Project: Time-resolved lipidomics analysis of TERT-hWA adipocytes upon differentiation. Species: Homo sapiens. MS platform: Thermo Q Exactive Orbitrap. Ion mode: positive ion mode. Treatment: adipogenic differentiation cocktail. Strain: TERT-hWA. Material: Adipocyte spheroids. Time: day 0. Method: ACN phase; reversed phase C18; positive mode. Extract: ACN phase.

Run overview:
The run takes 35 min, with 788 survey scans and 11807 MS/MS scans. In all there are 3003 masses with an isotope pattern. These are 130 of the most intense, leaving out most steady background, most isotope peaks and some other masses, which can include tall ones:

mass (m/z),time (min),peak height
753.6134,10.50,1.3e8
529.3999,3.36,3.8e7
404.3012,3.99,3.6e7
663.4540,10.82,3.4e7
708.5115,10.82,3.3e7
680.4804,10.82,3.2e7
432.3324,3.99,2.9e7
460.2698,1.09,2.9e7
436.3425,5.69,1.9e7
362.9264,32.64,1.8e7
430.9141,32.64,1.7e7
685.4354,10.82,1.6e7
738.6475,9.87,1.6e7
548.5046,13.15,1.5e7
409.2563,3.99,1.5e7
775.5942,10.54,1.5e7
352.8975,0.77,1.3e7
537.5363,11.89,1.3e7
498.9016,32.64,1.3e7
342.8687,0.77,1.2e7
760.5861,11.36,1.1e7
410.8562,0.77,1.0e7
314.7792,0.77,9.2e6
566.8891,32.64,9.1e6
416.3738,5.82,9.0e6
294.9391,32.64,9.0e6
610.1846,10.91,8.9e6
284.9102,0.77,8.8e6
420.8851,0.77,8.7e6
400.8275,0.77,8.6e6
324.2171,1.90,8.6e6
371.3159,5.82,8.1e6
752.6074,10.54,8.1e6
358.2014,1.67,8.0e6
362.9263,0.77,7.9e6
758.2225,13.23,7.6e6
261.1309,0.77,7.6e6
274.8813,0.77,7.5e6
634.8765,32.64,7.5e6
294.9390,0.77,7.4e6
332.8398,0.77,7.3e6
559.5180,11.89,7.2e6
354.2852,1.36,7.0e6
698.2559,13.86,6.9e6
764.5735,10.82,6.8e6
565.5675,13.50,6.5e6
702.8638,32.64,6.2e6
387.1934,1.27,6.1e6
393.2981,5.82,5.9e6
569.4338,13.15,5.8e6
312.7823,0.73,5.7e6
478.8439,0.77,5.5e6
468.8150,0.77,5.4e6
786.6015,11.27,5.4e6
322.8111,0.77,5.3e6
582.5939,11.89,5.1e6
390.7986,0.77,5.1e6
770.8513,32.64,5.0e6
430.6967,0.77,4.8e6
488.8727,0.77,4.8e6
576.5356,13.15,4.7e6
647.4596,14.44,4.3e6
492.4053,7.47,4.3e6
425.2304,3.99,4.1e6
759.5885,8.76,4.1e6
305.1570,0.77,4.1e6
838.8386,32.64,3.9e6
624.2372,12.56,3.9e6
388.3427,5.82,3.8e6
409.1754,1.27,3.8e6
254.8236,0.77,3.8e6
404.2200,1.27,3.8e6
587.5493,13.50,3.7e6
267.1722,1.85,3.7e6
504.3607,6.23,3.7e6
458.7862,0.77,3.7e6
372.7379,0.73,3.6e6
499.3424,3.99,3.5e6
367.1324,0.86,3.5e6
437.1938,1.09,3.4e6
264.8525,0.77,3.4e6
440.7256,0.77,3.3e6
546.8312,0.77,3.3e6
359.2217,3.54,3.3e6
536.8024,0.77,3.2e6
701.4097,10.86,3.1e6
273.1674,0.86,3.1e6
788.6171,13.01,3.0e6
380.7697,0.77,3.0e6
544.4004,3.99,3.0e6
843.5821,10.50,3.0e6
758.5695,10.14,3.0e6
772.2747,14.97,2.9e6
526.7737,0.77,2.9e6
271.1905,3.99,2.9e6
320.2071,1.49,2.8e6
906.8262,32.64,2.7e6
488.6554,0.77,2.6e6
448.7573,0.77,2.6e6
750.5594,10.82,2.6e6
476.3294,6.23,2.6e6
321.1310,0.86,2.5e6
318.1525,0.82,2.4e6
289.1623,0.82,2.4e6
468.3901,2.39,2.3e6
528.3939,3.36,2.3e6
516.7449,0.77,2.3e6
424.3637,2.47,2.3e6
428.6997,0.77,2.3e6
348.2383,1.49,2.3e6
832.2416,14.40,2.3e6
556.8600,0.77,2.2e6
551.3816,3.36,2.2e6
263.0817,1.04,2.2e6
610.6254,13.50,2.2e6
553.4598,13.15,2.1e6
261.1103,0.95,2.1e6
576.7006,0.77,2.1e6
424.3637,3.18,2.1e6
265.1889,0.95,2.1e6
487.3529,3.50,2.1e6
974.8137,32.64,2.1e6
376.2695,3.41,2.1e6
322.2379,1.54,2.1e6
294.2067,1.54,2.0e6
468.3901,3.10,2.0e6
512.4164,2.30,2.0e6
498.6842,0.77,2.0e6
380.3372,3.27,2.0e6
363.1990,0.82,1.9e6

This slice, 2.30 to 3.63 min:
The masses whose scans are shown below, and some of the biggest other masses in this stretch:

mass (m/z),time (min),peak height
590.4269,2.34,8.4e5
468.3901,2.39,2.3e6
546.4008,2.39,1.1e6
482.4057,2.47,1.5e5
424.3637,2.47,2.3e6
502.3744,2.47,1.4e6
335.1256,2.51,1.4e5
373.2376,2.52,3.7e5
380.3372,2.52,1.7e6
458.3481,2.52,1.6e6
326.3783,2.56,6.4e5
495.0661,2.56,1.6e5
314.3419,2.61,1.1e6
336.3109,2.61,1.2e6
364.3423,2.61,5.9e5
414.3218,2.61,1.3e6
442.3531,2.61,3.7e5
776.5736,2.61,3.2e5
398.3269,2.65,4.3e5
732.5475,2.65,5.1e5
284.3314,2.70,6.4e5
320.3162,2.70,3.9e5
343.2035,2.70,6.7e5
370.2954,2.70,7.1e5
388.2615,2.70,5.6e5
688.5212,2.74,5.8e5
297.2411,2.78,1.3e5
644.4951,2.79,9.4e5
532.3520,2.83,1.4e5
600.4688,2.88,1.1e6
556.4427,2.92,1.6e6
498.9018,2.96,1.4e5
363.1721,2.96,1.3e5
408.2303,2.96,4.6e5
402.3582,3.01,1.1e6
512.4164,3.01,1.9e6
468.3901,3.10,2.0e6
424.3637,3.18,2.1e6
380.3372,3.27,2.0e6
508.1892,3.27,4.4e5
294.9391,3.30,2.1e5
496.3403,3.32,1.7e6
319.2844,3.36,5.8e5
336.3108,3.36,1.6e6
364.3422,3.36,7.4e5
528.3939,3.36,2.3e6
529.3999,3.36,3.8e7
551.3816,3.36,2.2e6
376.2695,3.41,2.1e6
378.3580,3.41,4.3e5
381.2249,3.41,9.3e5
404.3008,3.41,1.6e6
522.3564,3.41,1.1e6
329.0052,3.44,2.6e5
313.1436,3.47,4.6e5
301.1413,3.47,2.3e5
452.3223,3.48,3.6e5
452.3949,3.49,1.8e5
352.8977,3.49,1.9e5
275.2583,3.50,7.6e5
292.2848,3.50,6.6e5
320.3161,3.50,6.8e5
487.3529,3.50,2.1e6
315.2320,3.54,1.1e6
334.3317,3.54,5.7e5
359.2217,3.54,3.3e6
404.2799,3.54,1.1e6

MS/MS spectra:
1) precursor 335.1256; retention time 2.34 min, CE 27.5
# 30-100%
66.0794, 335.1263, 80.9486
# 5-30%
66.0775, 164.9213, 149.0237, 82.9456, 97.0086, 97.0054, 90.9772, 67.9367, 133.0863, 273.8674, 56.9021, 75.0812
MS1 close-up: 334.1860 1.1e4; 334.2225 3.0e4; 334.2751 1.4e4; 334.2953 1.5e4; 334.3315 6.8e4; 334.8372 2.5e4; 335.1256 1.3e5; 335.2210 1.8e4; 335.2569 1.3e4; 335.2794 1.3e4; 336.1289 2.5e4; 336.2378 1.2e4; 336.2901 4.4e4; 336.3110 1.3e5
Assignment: The ion is C19H20NaO4+. This ion alone may not settle the call. Much of the strong signal is not assigned to this ion.

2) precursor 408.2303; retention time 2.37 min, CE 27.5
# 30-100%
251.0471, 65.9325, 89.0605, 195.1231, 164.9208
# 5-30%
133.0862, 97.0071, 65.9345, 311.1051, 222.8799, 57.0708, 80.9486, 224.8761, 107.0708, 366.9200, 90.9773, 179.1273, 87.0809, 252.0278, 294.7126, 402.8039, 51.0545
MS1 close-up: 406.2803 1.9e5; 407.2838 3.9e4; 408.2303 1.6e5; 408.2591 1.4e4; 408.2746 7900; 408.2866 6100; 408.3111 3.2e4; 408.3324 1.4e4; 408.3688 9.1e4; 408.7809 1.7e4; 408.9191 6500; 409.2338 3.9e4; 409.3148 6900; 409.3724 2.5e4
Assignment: Fragments with one fitting formula: 133.0862 C6H13O3+, 107.0708 C4H11O3+, 87.0809 C5H11O+. Often a marker: 133.0862 (polyethylene glycol unit); isomers are possible. The spectrum may be mixed.

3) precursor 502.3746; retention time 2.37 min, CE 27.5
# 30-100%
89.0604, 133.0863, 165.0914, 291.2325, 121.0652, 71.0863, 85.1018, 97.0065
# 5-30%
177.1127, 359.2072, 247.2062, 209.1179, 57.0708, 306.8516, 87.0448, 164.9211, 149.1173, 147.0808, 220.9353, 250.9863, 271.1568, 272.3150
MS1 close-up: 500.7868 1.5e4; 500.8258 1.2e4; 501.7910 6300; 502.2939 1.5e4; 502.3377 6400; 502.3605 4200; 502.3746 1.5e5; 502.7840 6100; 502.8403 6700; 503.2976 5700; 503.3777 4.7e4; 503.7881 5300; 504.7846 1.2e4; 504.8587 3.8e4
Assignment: [M+NH4]+ of C27H48O7; a weak lead is CCCCCCCCCc1ccc(OCCOCCOCCOCCOCCOCCO)cc1 or something close to it. (p = 0.52).
Chance of each structure for C27H48O7 [M+NH4]+: CCCCCCCCCc1ccc(OCCOCCOCCOCCOCCOCCO)cc1, p=0.41 | CCCCCCC(C)(C)c1ccc(OCCOCCOCCOCCOCCOCCO)cc1, p=0.15 | CCCCCCCCCc1ccccc1OCCOCCOCCOCCOCCOCCO, p=0.05 | other, p=0.39
Peaks: 359.2072 C18H31O7+ | 247.2062 C17H27O+ | 209.1179 C12H17O3+ | 165.0914 C10H13O2+ | 149.1173 C7H17O3+ | 147.0808 C10H11O+ | 121.0652 C8H9O+ | 87.0448 C4H7O2+ | 85.1018 C6H13+ | 71.0863 C5H11+ | 57.0708 C4H9+

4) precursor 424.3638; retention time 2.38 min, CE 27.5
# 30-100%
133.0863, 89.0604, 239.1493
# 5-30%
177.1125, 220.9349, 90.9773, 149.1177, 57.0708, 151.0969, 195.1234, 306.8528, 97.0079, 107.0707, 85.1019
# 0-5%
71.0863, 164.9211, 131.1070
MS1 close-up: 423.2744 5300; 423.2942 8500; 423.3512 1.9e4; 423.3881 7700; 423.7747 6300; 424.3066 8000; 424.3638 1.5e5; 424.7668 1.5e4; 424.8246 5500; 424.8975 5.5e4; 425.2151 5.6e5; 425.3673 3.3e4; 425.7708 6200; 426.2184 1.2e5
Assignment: [M+NH4]+ of C22H46O6; probably Laureth-5, CCCCCCCCCCCCOCCOCCOCCOCCOCCO or a near isomer. (p = 0.76). Likely class: Organooxygen compounds.
Chance of each structure for C22H46O6 [M+NH4]+: Laureth-5, CCCCCCCCCCCCOCCOCCOCCOCCOCCO, p=0.48 | CCCCCCCCCCC(C)OCCOCCOCCOCCOCCO, p=0.17 | CCCCCCCCCC(CC)OCCOCCOCCOCCOCCO, p=0.09 | CCCCCCCC(CCCC)OCCOCCOCCOCCOCCO, p=0.04 | other, p=0.22
Peaks: 239.1493 C10H23O6+ | 195.1234 C8H19O5+ | 151.0969 C6H15O4+ | 149.1177 C7H17O3+ | 107.0707 C4H11O3+ | 85.1019 C6H13+ | 71.0863 C5H11+ | 57.0708 C4H9+

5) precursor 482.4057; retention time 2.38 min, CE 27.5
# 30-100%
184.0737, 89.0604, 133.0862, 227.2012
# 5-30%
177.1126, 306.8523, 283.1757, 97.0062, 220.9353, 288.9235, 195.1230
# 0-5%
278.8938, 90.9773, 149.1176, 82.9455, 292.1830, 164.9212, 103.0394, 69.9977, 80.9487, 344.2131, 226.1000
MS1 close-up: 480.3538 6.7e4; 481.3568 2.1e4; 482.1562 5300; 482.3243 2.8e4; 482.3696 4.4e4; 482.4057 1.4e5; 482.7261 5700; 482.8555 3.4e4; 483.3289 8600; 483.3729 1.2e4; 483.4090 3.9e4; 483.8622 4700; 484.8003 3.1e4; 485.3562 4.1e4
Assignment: Fragments with one fitting formula: 133.0862 C6H13O3+, 89.0604 C4H9O2+. Often a marker: 133.0862 (polyethylene glycol unit), 89.0604 (polyethylene glycol unit); isomers are possible.

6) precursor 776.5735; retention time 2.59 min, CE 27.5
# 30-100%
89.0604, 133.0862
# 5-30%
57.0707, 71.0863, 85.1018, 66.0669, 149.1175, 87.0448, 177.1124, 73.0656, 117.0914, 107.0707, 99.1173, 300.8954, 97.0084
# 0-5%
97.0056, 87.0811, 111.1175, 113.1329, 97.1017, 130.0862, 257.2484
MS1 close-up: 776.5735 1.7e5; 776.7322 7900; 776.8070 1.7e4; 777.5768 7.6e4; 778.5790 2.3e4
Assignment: C38H82NO14+; most likely C38H78O14 as [M+NH4]+. No structure assigned. (p = 0.90). Likely class: Organooxygen compounds.
Chance of each structure for C38H78O14 [M+NH4]+: CCCCCCCCCCCCOCCOCCOCCOCCOCCOCCOCCOCCOCCOCCOCCOCCOCCO, p=0.47 | other, p=0.53
Peaks: 177.1124 C8H17O4+ | 149.1175 C7H17O3+ | 133.0862 C6H13O3+ | 117.0914 C6H13O2+ | 107.0707 C4H11O3+ | 99.1173 C7H15+ | 89.0604 C4H9O2+ | 87.0448 C4H7O2+ | 85.1018 C6H13+ | 73.0656 C4H9O+ | 71.0863 C5H11+ | 57.0707 C4H9+

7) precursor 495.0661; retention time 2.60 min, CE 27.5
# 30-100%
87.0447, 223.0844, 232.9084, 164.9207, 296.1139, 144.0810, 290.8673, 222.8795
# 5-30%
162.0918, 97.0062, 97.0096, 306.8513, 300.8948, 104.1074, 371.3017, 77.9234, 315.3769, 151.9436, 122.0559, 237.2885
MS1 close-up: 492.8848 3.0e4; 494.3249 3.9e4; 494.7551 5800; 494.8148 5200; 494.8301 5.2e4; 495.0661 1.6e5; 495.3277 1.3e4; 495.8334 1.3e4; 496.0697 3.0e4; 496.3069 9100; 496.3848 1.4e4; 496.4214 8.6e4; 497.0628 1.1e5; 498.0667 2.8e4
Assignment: Fragments with one fitting formula: 144.0810 C10H10N+, 104.1074 C5H14NO+, 87.0447 C4H7O2+.

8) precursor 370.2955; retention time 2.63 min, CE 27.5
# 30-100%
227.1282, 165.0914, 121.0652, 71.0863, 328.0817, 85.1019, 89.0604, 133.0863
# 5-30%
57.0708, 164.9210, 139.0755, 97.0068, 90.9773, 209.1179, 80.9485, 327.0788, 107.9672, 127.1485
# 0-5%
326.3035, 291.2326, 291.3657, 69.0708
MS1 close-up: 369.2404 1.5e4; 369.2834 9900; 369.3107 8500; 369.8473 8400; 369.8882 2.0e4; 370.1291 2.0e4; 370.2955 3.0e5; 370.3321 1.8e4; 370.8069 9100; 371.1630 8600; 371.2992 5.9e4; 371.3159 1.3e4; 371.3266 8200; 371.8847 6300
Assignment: C21H40NO4+; most likely C21H36O4 as [M+NH4]+. No structure assigned. (p = 0.98).
Peaks: 291.2326 C19H31O2+ | 227.1282 C12H19O4+ | 165.0914 C10H13O2+ | 139.0755 C8H11O2+ | 127.1485 C9H19+ | 121.0652 C8H9O+ | 85.1019 C6H13+ | 71.0863 C5H11+ | 69.0708 C5H9+ | 57.0708 C4H9+

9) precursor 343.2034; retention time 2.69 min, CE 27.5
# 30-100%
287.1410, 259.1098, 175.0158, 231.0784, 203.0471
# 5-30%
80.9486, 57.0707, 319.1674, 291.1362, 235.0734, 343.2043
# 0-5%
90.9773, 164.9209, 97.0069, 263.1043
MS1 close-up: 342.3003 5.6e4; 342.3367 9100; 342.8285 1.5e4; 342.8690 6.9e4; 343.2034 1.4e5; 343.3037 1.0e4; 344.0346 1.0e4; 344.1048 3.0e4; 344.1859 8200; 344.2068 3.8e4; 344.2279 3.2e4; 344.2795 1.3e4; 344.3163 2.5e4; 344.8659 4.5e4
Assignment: C18H32O4P+; most likely C18H31O4P as [M+H]+. No structure assigned. (p = 0.97).
Chance of each structure for C18H31O4P [M+H]+: (2,4-ditert-butylphenyl) diethyl phosphate, CCOP(=O)(OCC)Oc1ccc(C(C)(C)C)cc1C(C)(C)C, p=0.33 | 2,6-ditert-butyl-4-diethoxyphosphorylphenol, CCOP(=O)(OCC)c1cc(C(C)(C)C)c(O)c(C(C)(C)C)c1, p=0.13 | other, p=0.54
Peaks: 343.2043 C18H32O4P+ (precursor) | 287.1410 C14H24O4P+ (C4H8 lost) | 259.1098 C12H20O4P+ (C6H12 lost) | 231.0784 C10H16O4P+ | 203.0471 C8H12O4P+ | 175.0158 C6H8O4P+ | 57.0707 C4H9+

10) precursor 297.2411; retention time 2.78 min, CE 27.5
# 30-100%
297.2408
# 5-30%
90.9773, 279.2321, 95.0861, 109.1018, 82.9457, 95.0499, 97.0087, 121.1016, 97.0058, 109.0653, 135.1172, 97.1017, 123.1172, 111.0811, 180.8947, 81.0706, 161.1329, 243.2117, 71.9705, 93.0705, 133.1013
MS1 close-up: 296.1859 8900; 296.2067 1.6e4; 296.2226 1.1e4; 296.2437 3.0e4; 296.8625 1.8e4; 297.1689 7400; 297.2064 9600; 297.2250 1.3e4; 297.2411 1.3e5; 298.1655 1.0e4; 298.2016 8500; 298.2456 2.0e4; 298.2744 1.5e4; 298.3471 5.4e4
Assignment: Fragments with one fitting formula: 135.1172 C10H15+, 123.1172 C9H15+, 121.1016 C9H13+, 111.0811 C7H11O+, 109.1018 C8H13+, 109.0653 C7H9O+, 97.1017 C7H13+, 95.0861 C7H11+, 93.0705 C7H9+.

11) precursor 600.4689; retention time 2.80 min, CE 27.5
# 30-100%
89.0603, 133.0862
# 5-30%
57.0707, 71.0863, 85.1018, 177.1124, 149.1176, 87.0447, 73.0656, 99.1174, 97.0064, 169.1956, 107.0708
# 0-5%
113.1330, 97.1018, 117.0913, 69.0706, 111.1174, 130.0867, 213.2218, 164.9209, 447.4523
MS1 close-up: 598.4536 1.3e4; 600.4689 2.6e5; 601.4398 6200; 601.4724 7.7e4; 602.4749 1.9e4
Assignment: Polidocanol, C30H62O10, [M+NH4]+, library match (level 2). SMILES CCCCCCCCCCCCOCCOCCOCCOCCOCCOCCOCCOCCOCCO Branching and double-bond position are not determined by this spectrum. Belongs to Organic oxygen compounds > Organooxygen compounds.
Peaks: 213.2218 C14H29O+ | 177.1124 C8H17O4+ | 169.1956 C12H25+ | 133.0862 C6H13O3+ | 117.0913 C6H13O2+ | 113.1330 C8H17+ | 111.1174 C8H15+ | 107.0708 C4H11O3+ | 99.1174 C7H15+ | 97.1018 C7H13+ | 89.0603 C4H9O2+ | 87.0447 C4H7O2+ | 85.1018 C6H13+ | 73.0656 C4H9O+ | 71.0863 C5H11+ | 69.0706 C5H9+ | 57.0707 C4H9+

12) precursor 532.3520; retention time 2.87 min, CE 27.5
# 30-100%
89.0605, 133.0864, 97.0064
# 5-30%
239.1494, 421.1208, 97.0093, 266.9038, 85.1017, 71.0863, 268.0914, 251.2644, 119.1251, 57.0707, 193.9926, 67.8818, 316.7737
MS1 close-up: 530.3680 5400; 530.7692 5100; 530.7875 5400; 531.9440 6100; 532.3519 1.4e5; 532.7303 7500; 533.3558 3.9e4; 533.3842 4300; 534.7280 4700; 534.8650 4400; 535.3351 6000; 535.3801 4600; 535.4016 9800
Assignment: Fragments with one fitting formula: 133.0864 C6H13O3+, 85.1017 C6H13+. Often a marker: 133.0864 (polyethylene glycol unit); isomers are possible.

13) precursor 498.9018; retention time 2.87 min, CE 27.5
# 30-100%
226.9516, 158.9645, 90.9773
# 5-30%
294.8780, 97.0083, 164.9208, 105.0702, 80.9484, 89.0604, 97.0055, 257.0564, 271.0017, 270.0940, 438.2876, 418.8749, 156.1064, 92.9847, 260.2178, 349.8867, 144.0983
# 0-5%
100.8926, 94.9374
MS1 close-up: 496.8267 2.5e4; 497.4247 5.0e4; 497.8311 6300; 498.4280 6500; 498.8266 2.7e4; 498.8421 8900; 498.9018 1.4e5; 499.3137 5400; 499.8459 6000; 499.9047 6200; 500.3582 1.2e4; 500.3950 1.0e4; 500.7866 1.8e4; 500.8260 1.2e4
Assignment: Reads as salt cluster ion. (p = 0.80)

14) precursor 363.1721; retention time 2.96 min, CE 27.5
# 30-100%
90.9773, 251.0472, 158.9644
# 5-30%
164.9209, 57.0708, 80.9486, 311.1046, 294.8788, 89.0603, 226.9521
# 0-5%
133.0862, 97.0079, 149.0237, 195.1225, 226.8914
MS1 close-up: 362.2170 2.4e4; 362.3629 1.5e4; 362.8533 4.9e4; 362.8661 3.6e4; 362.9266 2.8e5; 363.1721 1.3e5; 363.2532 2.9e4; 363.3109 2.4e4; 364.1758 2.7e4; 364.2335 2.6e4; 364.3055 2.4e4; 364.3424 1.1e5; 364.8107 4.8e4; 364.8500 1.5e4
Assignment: Ion formula probably C20H28O4P+. Much of the strong signal is not assigned to this ion. The spectrum may be mixed.

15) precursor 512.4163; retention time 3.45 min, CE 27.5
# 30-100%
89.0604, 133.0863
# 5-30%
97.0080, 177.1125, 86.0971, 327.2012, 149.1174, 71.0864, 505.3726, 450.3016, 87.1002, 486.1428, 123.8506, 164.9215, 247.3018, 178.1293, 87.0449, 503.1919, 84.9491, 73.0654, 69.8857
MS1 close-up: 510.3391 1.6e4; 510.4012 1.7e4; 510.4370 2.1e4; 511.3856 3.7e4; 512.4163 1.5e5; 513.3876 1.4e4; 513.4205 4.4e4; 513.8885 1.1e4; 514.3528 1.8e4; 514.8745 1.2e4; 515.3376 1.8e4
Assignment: C26H58NO8+; most likely C26H54O8 as [M+NH4]+. No structure assigned. (p = 0.89). Likely class: Organooxygen compounds.
Chance of each structure for C26H54O8 [M+NH4]+: Dodecylheptaglycol, CCCCCCCCCCCCOCCOCCOCCOCCOCCOCCOCCO, p=0.32 | CCCCCCCCCCC(C)OCCOCCOCCOCCOCCOCCOCCO (in silico), p=0.04 | other, p=0.64
Peaks: 177.1125 C8H17O4+ | 149.1174 C7H17O3+ | 133.0863 C6H13O3+ | 89.0604 C4H9O2+ | 87.0449 C4H7O2+ | 73.0654 C4H9O+ | 71.0864 C5H11+

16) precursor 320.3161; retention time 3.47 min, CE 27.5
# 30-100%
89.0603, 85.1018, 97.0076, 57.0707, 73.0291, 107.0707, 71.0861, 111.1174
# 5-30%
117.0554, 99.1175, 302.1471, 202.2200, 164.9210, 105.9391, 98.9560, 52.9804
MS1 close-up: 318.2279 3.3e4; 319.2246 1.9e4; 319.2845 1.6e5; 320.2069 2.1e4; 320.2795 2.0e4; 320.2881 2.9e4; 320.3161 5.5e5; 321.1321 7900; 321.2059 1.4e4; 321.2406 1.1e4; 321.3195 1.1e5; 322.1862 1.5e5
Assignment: [M+NH4]+ of C18H38O3; a weak lead is 2-(2-tetradecoxyethoxy)ethanol, CCCCCCCCCCCCCCOCCOCCO or something close to it. (p = 0.52).
Peaks: 111.1174 C8H15+ | 107.0707 C4H11O3+ | 99.1175 C7H15+ | 85.1018 C6H13+ | 73.0291 C3H5O2+ | 71.0861 C5H11+ | 57.0707 C4H9+

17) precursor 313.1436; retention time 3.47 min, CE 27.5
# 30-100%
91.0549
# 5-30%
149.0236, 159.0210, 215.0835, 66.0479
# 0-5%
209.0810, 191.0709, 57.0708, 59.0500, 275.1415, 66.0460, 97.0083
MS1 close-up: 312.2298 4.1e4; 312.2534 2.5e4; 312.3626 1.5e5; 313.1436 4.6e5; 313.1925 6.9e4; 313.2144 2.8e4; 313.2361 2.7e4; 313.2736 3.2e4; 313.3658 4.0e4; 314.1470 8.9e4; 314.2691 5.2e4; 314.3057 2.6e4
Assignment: [M+H]+ of C19H20O4; probably Benzyl butyl phthalate, CCCCOC(=O)c1ccccc1C(=O)OCc1ccccc1 or a near isomer. (p = 0.83). Likely class: Benzene and substituted derivatives.
Peaks: 209.0810 C11H13O4+ | 149.0236 C8H5O3+ | 91.0549 C7H7+

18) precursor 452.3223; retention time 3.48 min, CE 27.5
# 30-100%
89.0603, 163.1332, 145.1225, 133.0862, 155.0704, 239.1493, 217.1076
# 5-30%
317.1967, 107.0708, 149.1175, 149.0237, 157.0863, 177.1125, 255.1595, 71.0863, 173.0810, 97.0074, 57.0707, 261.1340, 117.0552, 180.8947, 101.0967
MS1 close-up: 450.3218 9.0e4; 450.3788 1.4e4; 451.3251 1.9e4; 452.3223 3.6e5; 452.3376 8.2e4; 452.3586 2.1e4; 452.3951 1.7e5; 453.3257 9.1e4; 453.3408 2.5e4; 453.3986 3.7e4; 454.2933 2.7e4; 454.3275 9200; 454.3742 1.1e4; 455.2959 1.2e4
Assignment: Likely Bis[2-(2-butoxyethoxy)ethyl] hexandioate, CCCCOCCOCCOC(=O)CCCCC(=O)OCCOCCOCCCC (C22H42O8, [M+NH4]+). (p = 0.71).
Chance of each structure for C22H42O8 [M+NH4]+: Bis[2-(2-butoxyethoxy)ethyl] hexandioate, CCCCOCCOCCOC(=O)CCCCC(=O)OCCOCCOCCCC, p=0.71 | other, p=0.29
Peaks: 239.1493 C10H23O6+ | 217.1076 C10H17O5+ | 177.1125 C8H17O4+ | 173.0810 C8H13O4+ | 163.1332 C8H19O3+ (*OCCOCCOCCCC) | 157.0863 C8H13O3+ | 155.0704 C8H11O3+ | 149.1175 C7H17O3+ | 149.0237 C8H5O3+ | 145.1225 C8H17O2+ (*CCOCCOCCCC) | 133.0862 C6H13O3+ | 117.0552 C5H9O3+ | 107.0708 C4H11O3+ | 101.0967 C6H13O+ (*CCOCCCC) | 89.0603 C4H9O2+ | 71.0863 C5H11+ | 57.0707 C4H9+ (*CCCC)

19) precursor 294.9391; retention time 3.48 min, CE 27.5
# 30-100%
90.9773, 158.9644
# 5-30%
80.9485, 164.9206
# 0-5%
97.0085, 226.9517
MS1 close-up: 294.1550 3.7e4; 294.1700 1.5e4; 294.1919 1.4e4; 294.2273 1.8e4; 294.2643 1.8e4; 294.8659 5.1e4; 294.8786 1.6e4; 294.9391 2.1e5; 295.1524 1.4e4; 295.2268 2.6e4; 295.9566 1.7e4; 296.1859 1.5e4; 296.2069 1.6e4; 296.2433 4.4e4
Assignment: Reads as salt cluster ion. (p = 0.80)

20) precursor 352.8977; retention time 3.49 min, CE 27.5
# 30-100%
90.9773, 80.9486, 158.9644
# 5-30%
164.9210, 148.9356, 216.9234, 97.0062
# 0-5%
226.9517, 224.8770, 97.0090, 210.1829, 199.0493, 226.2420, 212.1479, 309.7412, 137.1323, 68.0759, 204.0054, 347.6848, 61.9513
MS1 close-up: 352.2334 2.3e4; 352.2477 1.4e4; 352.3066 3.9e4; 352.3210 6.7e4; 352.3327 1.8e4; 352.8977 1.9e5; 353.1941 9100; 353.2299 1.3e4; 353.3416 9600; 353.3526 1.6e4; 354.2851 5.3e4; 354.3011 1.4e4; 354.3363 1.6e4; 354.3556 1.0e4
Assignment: Reads as inorganic or metal-containing ion. (p = 0.80)

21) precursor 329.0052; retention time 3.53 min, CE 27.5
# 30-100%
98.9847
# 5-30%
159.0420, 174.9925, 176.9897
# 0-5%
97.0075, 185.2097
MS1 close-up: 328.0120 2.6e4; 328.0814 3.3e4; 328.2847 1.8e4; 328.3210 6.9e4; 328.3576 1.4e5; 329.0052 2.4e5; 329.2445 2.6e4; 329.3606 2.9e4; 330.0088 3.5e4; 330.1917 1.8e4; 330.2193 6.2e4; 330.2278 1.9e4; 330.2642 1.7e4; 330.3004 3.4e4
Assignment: Ion formula probably C9H19Cl3O4P+. The selected precursor is its M+2 isotope peak.

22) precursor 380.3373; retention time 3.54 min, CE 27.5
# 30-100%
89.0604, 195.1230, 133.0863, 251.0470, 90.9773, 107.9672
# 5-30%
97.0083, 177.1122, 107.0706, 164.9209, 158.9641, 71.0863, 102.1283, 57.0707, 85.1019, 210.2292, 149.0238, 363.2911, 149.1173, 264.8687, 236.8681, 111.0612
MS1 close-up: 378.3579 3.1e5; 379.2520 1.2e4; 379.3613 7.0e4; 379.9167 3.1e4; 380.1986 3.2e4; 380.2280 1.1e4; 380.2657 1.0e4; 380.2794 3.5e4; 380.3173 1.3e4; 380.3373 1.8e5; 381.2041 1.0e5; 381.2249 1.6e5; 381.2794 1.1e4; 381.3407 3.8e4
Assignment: [M+NH4]+ of C20H42O5; a weak lead is 3,6,9,12-Tetraoxatetracosan-1-ol, CCCCCCCCCCCCOCCOCCOCCOCCO or something close to it. (p = 0.58). Likely class: Organooxygen compounds.
Peaks: 195.1230 C8H19O5+ | 149.1173 C7H17O3+ | 107.0706 C4H11O3+ | 85.1019 C6H13+ | 71.0863 C5H11+ | 57.0707 C4H9+

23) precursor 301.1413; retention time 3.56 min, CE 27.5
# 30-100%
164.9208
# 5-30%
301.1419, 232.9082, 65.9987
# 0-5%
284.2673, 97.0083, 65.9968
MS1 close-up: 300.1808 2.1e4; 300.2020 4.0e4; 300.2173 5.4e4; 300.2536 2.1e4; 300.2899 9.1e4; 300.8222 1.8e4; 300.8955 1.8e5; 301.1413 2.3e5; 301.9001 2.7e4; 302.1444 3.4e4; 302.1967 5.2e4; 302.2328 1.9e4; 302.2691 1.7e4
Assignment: The ion is C16H22NaO4+. This ion alone may not settle the call. Much of the strong signal is not assigned to this ion. The spectrum may be mixed.

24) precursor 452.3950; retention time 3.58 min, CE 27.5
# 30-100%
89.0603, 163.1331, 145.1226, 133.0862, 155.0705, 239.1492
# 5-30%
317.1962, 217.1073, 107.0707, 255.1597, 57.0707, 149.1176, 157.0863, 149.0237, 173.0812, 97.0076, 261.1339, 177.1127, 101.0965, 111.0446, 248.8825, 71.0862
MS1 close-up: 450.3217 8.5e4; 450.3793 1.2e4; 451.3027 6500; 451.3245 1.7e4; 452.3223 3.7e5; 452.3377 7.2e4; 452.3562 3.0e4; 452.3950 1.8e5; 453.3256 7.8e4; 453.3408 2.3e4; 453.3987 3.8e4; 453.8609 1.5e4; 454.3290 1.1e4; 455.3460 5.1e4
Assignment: C24H54NO6+; most likely C24H50O6 as [M+NH4]+. No structure assigned. (p = 0.79) The spectrum may be mixed.
Chance of each structure for C24H50O6 [M+NH4]+: CCCCCCCCCCCCCCOCCOCCOCCOCCOCCO, p=0.19 | CCCCCCCCCCOCCOCCOCCOCCOCCOCCCC, p=0.09 | other, p=0.72
Peaks: 239.1492 C10H23O6+ | 173.0812 C8H13O4+ | 163.1331 C8H19O3+ | 157.0863 C8H13O3+ | 155.0705 C8H11O3+ | 149.1176 C7H17O3+ | 145.1226 C8H17O2+ | 111.0446 C6H7O2+ | 107.0707 C4H11O3+ | 101.0965 C6H13O+ | 71.0862 C5H11+ | 57.0707 C4H9+

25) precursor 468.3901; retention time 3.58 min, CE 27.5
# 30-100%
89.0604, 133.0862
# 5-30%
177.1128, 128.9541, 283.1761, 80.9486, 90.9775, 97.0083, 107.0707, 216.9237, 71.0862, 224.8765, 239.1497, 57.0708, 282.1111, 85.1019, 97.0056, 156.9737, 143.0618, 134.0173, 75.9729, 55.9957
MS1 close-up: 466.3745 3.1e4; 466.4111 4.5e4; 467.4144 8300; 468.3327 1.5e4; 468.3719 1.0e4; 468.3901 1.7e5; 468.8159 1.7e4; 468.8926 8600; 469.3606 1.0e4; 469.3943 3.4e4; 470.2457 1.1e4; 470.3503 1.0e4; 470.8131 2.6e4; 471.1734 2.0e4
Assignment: C24H54NO7+; most likely C24H50O7 as [M+NH4]+. No structure assigned. (p = 0.78). Likely class: Organooxygen compounds.
Chance of each structure for C24H50O7 [M+NH4]+: Hexaethylene glycol monododecyl ether, CCCCCCCCCCCCOCCOCCOCCOCCOCCOCCO, p=0.19 | other, p=0.81
Peaks: 283.1761 C12H27O7+ | 239.1497 C10H23O6+ | 107.0707 C4H11O3+ | 85.1019 C6H13+ | 71.0862 C5H11+ | 57.0708 C4H9+

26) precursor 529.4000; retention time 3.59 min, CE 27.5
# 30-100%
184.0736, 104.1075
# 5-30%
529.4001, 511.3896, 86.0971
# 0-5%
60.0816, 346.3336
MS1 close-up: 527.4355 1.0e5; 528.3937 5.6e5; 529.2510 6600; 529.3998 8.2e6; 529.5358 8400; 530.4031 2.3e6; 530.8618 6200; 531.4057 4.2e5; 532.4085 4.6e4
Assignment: Candidate ion formulas, none certain: C32H53N2O4+, score 0.81. Top candidate: [M+H]+ of C32H52N2O4. Assuming C32H53N2O4+: fragment formulas: 511.3896 C32H51N2O3+, 104.1075 C5H14NO+, 86.0971 C5H12N+.

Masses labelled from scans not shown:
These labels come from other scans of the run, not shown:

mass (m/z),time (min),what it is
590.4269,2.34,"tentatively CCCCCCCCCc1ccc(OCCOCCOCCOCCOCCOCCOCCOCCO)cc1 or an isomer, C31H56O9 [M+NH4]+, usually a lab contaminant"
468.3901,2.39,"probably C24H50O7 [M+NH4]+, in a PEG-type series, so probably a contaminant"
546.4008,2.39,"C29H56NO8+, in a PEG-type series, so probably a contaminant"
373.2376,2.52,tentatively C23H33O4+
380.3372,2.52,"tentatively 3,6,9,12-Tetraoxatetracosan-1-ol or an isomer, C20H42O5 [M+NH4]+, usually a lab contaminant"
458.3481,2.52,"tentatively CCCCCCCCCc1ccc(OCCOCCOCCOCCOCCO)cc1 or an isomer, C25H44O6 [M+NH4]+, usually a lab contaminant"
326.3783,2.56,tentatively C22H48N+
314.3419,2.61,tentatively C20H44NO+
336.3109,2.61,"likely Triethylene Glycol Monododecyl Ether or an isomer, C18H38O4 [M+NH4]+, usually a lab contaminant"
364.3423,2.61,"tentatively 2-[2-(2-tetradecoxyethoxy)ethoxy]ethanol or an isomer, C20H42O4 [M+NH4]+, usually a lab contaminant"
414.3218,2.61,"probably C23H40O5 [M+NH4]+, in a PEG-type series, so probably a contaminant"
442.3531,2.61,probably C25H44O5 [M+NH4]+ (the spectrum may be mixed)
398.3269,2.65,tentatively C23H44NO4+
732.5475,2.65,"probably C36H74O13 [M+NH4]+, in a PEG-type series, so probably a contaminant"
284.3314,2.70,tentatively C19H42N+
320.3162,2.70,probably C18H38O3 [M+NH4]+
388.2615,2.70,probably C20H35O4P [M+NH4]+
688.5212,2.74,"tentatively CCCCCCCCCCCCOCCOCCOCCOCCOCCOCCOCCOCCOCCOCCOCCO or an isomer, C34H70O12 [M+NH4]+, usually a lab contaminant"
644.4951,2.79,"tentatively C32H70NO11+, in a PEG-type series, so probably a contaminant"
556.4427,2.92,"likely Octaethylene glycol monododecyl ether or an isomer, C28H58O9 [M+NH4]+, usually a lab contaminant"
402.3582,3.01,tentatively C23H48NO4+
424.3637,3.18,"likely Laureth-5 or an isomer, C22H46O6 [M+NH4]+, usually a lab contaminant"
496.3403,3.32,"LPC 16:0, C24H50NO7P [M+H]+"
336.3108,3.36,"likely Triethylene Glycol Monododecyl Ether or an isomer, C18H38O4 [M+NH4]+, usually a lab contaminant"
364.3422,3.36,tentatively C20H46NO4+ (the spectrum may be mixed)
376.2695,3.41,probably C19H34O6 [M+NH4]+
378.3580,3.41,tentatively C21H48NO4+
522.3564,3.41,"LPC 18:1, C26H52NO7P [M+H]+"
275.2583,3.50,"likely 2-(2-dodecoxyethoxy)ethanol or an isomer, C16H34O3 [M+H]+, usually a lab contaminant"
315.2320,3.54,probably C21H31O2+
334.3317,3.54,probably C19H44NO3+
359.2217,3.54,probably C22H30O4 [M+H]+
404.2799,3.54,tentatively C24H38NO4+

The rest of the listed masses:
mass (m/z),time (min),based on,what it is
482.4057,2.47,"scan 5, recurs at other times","unassigned (perhaps background, or a peak's tail)"
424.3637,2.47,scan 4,"likely Laureth-5 or an isomer, C22H46O6 [M+NH4]+, usually a lab contaminant"
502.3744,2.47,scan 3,"tentatively CCCCCCCCCc1ccc(OCCOCCOCCOCCOCCOCCO)cc1 or an isomer, C27H48O7 [M+NH4]+, usually a lab contaminant"
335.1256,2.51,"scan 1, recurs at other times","probably C19H20NaO4+ (the spectrum may be mixed) (perhaps background, or a peak's tail)"
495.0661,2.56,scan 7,unassigned
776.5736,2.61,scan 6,"probably C38H78O14 [M+NH4]+, in a PEG-type series, so probably a contaminant"
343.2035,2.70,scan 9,probably C18H31O4P [M+H]+
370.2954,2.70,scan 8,"probably C21H36O4 [M+NH4]+, in a PEG-type series, so probably a contaminant"
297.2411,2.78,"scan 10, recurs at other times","unassigned (perhaps background, or a peak's tail)"
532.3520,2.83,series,"probably a PEG-type polymer or detergent, in a series 44.026 Da apart in neutral mass"
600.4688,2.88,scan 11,"putatively Polidocanol or an isomer, C30H62O10 [M+NH4]+, usually a lab contaminant"
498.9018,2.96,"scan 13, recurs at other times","probably a salt cluster ion (perhaps background, or a peak's tail)"
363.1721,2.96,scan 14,tentatively C20H28O4P+ (the spectrum may be mixed)
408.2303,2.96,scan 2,unassigned
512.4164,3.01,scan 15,"probably C26H54O8 [M+NH4]+, in a PEG-type series, so probably a contaminant"
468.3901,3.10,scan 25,"probably C24H50O7 [M+NH4]+, in a PEG-type series, so probably a contaminant"
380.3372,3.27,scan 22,"tentatively 3,6,9,12-Tetraoxatetracosan-1-ol or an isomer, C20H42O5 [M+NH4]+, usually a lab contaminant"
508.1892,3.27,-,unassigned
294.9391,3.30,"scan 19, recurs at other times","probably a salt cluster ion (perhaps background, or a peak's tail)"
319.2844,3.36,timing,"probably [M+H]+ of the molecule that gives 336.3108 (likely Triethylene Glycol Monododecyl Ether or an isomer), usually a lab contaminant"
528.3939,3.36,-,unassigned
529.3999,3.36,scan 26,unassigned
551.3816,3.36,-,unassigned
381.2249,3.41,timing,probably [M+Na]+ of the molecule that gives 376.2695 (C19H34O6)
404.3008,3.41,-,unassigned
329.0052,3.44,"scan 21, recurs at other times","perhaps an isotope peak of C9H19Cl3O4P+ (perhaps background, or a peak's tail)"
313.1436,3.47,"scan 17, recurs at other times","likely Benzyl butyl phthalate or an isomer, C19H20O4 [M+H]+, usually a lab contaminant (perhaps background, or a peak's tail)"
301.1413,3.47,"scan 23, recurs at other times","probably C16H22NaO4+ (the spectrum may be mixed) (perhaps background, or a peak's tail)"
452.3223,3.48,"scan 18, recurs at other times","likely Bis[2-(2-butoxyethoxy)ethyl] hexandioate, C22H42O8 [M+NH4]+, usually a lab contaminant (perhaps background, or a peak's tail)"
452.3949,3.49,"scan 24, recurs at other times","probably C24H50O6 [M+NH4]+ (the spectrum may be mixed) (perhaps background, or a peak's tail)"
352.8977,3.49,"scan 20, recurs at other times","probably an inorganic or metal-containing ion (perhaps background, or a peak's tail)"
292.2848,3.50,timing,"probably [M+NH4]+ of the molecule that gives 275.2583 (likely 2-(2-dodecoxyethoxy)ethanol or an isomer), usually a lab contaminant"
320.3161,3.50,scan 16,"tentatively 2-(2-tetradecoxyethoxy)ethanol or an isomer, C18H38O3 [M+NH4]+, usually a lab contaminant"
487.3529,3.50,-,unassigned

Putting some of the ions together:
- At 3.36 min, 2 masses probably come from one molecule, likely Triethylene Glycol Monododecyl Ether or an isomer (C18H38O4), usually a lab contaminant: 336.3108 [M+NH4]+ and 319.2844 [M+H]+.
- At 3.41 min, 2 masses probably come from one molecule, C19H34O6: 376.2695 [M+NH4]+ and 381.2249 [M+Na]+.
- At 3.50 min, 2 masses probably come from one molecule, likely 2-(2-dodecoxyethoxy)ethanol or an isomer (C16H34O3), usually a lab contaminant: 275.2583 [M+H]+ and 292.2848 [M+NH4]+.